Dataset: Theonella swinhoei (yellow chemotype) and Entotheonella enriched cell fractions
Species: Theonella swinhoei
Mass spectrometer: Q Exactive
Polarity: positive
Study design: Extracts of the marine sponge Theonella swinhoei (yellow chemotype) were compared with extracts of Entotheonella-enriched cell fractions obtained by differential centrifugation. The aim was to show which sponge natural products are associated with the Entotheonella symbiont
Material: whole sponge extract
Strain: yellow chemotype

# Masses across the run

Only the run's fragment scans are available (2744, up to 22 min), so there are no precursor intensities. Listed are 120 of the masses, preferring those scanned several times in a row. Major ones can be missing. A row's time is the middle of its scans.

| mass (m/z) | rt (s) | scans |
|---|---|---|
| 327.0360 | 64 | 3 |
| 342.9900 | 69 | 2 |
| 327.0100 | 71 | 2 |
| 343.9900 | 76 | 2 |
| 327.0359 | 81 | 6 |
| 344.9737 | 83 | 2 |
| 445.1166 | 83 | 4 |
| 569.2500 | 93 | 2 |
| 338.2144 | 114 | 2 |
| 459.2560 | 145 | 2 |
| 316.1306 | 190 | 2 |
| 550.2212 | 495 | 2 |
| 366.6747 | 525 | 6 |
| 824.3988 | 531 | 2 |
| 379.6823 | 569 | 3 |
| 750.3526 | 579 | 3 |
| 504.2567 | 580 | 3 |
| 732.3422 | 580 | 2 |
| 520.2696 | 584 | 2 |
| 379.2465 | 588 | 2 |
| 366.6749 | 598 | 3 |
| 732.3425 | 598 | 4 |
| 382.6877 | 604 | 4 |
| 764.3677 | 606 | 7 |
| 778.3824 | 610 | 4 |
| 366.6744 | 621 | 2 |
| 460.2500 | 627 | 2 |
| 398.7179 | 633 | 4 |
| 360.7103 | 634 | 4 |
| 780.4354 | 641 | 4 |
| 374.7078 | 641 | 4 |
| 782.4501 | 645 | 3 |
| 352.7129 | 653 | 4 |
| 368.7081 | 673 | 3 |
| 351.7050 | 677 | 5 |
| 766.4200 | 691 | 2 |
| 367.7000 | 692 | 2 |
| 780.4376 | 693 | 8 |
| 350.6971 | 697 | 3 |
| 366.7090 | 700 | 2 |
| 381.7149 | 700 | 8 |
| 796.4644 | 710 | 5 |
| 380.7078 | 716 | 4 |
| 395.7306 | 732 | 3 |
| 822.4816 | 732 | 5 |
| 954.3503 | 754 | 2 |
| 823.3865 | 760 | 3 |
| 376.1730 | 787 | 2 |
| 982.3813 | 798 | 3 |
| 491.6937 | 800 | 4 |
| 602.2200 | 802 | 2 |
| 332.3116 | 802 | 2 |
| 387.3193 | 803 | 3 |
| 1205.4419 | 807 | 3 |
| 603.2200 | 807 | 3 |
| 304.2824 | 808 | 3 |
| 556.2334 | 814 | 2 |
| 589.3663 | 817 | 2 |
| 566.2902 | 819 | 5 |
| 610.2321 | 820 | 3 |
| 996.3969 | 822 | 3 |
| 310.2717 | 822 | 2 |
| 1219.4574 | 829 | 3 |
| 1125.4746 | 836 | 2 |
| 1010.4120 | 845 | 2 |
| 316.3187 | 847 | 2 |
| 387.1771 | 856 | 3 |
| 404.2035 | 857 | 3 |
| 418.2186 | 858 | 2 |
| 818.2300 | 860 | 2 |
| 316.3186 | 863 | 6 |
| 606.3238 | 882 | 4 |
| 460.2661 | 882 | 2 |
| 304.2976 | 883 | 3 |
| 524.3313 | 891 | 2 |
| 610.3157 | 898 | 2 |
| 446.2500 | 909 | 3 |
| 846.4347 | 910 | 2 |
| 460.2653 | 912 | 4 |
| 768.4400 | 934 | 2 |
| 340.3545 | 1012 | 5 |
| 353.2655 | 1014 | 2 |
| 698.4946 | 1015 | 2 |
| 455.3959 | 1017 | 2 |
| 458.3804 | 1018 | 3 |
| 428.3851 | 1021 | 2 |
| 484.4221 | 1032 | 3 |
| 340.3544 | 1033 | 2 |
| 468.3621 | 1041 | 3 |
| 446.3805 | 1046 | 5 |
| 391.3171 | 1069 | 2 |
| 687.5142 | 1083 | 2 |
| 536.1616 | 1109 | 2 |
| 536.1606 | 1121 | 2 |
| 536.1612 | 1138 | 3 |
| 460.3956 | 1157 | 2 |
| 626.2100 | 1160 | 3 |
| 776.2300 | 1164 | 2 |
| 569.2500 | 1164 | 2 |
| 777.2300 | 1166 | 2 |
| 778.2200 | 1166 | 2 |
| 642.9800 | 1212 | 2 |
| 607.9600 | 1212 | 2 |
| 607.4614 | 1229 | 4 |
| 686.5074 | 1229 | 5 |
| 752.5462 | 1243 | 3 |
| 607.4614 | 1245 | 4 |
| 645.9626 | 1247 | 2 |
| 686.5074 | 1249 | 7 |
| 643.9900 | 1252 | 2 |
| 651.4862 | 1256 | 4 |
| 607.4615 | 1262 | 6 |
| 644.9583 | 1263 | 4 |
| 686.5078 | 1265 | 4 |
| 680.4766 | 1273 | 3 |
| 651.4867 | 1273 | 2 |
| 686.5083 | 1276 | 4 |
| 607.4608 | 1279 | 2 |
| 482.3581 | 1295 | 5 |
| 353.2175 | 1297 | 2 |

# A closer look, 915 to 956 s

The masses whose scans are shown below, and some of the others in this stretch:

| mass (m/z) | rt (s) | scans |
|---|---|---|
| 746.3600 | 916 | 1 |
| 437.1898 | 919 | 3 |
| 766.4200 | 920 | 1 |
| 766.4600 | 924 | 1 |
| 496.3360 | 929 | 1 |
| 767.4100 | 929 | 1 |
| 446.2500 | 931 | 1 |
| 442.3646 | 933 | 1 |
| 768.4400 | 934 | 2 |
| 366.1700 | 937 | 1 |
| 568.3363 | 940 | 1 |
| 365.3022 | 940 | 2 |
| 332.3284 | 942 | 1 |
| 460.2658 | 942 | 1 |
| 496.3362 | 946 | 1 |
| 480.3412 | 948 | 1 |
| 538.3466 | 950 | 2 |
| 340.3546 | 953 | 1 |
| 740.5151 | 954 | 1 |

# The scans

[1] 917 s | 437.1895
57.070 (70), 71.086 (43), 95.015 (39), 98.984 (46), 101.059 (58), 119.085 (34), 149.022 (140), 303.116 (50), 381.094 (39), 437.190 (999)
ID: Ion formula probably C24H30NaO6+. This scan alone may not settle the call.
Peak formulas, by exact mass: 57.070: C4H9+ | 71.086: C5H11+ | 101.059: C5H9O2+ | 119.085: C9H11+ | 149.022: C8H5O3+ | 437.190: C24H30NaO6+ precursor
Structure candidates for C24H30O6 [M+Na]+, most likely first: CCc1ccc(C2OC3COC(c4ccc(CC)cc4)OC3C(C(O)CO)O2)cc1: 0.08 | Dimethyldibenzylidene sorbitol, Cc1ccc(C2OC3COC(c4ccc(C)c(C)c4)OC3C(C(O)CO)O2)cc1C: 0.03 | not listed: 0.89

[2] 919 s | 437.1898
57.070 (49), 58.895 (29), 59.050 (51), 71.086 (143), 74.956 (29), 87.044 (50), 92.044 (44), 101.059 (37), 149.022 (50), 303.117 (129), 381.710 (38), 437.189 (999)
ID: Ion formula probably C24H30NaO6+. This scan alone may not settle the call.
Peak formulas, by exact mass: 57.070: C4H9+ | 59.050: C3H7O+ | 71.086: C5H11+ | 87.044: C4H7O2+ | 101.059: C5H9O2+ | 149.022: C8H5O3+ | 437.189: C24H30NaO6+ precursor
Structure candidates for C24H30O6 [M+Na]+, most likely first: CCc1ccc(C2OC3COC(c4ccc(CC)cc4)OC3C(C(O)CO)O2)cc1: 0.08 | Dimethyldibenzylidene sorbitol, Cc1ccc(C2OC3COC(c4ccc(C)c(C)c4)OC3C(C(O)CO)O2)cc1C: 0.03 | not listed: 0.89

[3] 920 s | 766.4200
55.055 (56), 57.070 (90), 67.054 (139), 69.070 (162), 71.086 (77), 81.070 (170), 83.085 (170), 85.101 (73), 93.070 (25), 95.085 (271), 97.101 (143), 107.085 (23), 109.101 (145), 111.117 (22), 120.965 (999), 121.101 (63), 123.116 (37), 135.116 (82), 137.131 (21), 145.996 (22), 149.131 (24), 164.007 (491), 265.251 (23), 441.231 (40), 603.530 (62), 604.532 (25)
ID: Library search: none. No formula scored well. By mass alone: 135.116 C10H15+, 121.101 C9H13+, 109.101 C8H13+, 97.101 C7H13+, 95.085 C7H11+, 85.101 C6H13+, 83.085 C6H11+, 81.070 C6H9+, 69.070 C5H9+, 67.054 C5H7+, 57.070 C4H9+.

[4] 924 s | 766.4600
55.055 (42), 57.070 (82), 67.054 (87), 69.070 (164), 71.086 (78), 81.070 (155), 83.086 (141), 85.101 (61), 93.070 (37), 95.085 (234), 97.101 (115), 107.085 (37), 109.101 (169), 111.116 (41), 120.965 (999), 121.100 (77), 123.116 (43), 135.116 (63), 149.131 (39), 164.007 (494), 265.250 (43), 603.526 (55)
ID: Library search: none. No formula scored well. By mass alone: 135.116 C10H15+, 121.100 C9H13+, 109.101 C8H13+, 97.101 C7H13+, 95.085 C7H11+, 83.086 C6H11+, 81.070 C6H9+, 71.086 C5H11+, 69.070 C5H9+, 67.054 C5H7+.

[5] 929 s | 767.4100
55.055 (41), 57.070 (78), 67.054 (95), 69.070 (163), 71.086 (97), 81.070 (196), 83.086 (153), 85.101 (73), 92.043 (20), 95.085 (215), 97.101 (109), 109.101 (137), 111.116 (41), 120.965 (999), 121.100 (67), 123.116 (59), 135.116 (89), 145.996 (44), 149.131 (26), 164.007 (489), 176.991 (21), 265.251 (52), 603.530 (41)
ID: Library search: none. No formula scored well. By mass alone: 135.116 C10H15+, 123.116 C9H15+, 121.100 C9H13+, 109.101 C8H13+, 97.101 C7H13+, 95.085 C7H11+, 85.101 C6H13+, 83.086 C6H11+, 81.070 C6H9+, 71.086 C5H11+, 69.070 C5H9+, 67.054 C5H7+.

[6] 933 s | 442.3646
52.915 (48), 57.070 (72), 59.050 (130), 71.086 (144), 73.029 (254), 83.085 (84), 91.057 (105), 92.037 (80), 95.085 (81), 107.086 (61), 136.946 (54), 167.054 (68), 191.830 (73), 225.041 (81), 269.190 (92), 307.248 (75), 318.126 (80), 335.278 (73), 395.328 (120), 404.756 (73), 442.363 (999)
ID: Ion formula probably C29H48NO2+.
Peak formulas, by exact mass: 57.070: C4H9+ | 59.050: C3H7O+ | 71.086: C5H11+ | 73.029: C3H5O2+ | 83.085: C6H11+ | 95.085: C7H11+ | 107.086: C8H11+ | 395.328: C28H43O+ | 442.363: C29H48NO2+ precursor

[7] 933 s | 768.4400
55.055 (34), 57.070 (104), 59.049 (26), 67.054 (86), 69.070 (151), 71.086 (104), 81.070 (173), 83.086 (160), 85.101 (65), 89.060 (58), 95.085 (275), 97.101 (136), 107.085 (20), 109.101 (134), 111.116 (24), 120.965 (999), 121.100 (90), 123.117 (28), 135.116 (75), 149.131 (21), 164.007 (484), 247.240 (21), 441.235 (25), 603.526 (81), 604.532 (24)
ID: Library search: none. No formula scored well. By mass alone: 135.116 C10H15+, 121.100 C9H13+, 109.101 C8H13+, 97.101 C7H13+, 95.085 C7H11+, 89.060 C4H9O2+, 85.101 C6H13+, 83.086 C6H11+, 81.070 C6H9+, 71.086 C5H11+, 69.070 C5H9+, 67.054 C5H7+.

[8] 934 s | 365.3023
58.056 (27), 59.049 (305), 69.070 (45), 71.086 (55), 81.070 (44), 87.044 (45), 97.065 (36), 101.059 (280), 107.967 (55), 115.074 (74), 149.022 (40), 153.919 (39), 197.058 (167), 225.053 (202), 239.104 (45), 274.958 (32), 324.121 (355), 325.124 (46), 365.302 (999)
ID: Ion formula probably C23H41O3+.

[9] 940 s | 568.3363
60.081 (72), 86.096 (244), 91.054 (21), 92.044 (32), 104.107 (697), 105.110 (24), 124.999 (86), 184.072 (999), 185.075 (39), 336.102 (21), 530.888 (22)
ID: lysophosphatidylcholine; LPC 22:6; C30H50NO7P; [M+H]+.
Peak formulas, by exact mass: 60.081: C3H10N+ | 86.096: C5H12N+ | 104.107: C5H14NO+ | 124.999: C2H6O4P+ | 184.072: C5H15NO4P+

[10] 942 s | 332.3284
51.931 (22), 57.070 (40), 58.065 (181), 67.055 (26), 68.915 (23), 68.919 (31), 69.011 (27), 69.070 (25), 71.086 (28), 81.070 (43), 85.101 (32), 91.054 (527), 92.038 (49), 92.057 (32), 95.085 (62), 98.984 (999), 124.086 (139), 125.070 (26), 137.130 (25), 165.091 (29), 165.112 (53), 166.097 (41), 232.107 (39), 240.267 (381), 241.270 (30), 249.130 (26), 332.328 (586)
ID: Ion formula C23H42N+; adduct and structure open. This scan alone may not settle the call.

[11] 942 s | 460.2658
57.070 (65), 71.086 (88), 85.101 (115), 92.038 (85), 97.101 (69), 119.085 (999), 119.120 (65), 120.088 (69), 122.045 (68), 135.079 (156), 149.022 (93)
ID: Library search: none. No formula scored well. By mass alone: 119.085 C9H11+, 97.101 C7H13+, 85.101 C6H13+, 71.086 C5H11+.

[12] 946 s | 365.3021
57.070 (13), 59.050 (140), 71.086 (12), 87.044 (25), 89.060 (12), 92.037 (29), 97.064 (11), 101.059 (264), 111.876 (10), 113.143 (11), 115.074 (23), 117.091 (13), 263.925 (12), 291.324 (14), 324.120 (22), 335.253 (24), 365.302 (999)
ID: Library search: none. No formula scored well. By mass alone: 115.074 C6H11O2+, 101.059 C5H9O2+, 87.044 C4H7O2+, 57.070 C4H9+.

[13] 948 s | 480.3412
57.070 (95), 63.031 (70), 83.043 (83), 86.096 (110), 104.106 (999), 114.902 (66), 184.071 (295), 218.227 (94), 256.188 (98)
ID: Ion formula C24H51NO6P+; adduct and structure open.
Peak formulas, by exact mass: 57.070: C4H9+ | 86.096: C5H12N+ | 104.106: C5H14NO+

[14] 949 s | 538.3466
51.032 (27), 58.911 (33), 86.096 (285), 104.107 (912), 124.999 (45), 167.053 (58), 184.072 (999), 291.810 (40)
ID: [M+H]+ of LPC 18:1;O, C26H52NO8P.
Peak formulas, by exact mass: 86.096: C5H12N+ | 104.107: C5H14NO+ | 124.999: C2H6O4P+ | 184.072: C5H15NO4P+

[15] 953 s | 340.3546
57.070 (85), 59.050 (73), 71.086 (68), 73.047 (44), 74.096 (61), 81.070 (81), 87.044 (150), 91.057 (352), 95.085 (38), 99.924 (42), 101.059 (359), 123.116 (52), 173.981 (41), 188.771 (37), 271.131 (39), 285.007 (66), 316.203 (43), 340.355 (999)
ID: Ion formula probably C22H46NO+. This ion alone may not settle the call.

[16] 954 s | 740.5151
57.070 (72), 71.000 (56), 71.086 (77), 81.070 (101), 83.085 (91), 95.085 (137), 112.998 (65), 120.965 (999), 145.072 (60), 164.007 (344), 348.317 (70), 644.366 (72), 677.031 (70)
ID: Ion formula C39H76NNaO8P+; adduct and structure open. Much of the strong signal is not assigned to this ion.

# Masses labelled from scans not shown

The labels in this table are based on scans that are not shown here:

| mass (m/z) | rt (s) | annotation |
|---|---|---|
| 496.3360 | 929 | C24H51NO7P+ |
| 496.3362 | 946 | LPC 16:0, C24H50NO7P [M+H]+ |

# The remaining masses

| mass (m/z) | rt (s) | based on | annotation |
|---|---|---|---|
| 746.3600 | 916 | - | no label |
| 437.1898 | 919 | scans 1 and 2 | tentatively C24H30NaO6+ |
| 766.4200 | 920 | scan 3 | no label |
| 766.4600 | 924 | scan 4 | no label |
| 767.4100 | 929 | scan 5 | no label |
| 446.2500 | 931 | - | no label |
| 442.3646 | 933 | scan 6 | tentatively C29H48NO2+ |
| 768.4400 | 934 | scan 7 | no label |
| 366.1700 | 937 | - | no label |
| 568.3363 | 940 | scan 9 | LPC 22:6, C30H50NO7P [M+H]+ |
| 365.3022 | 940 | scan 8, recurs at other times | tentatively C23H41O3+ (perhaps background, or a peak's tail) |
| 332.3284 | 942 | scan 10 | probably C23H42N+ |
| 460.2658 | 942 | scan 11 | no label |
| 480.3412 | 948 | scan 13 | C24H51NO6P+ |
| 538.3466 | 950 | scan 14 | LPC 18:1;O, C26H52NO8P [M+H]+ |
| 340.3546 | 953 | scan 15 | tentatively C22H46NO+ |
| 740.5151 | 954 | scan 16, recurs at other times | probably C39H76NNaO8P+ (the spectrum may be mixed) (perhaps background, or a peak's tail) |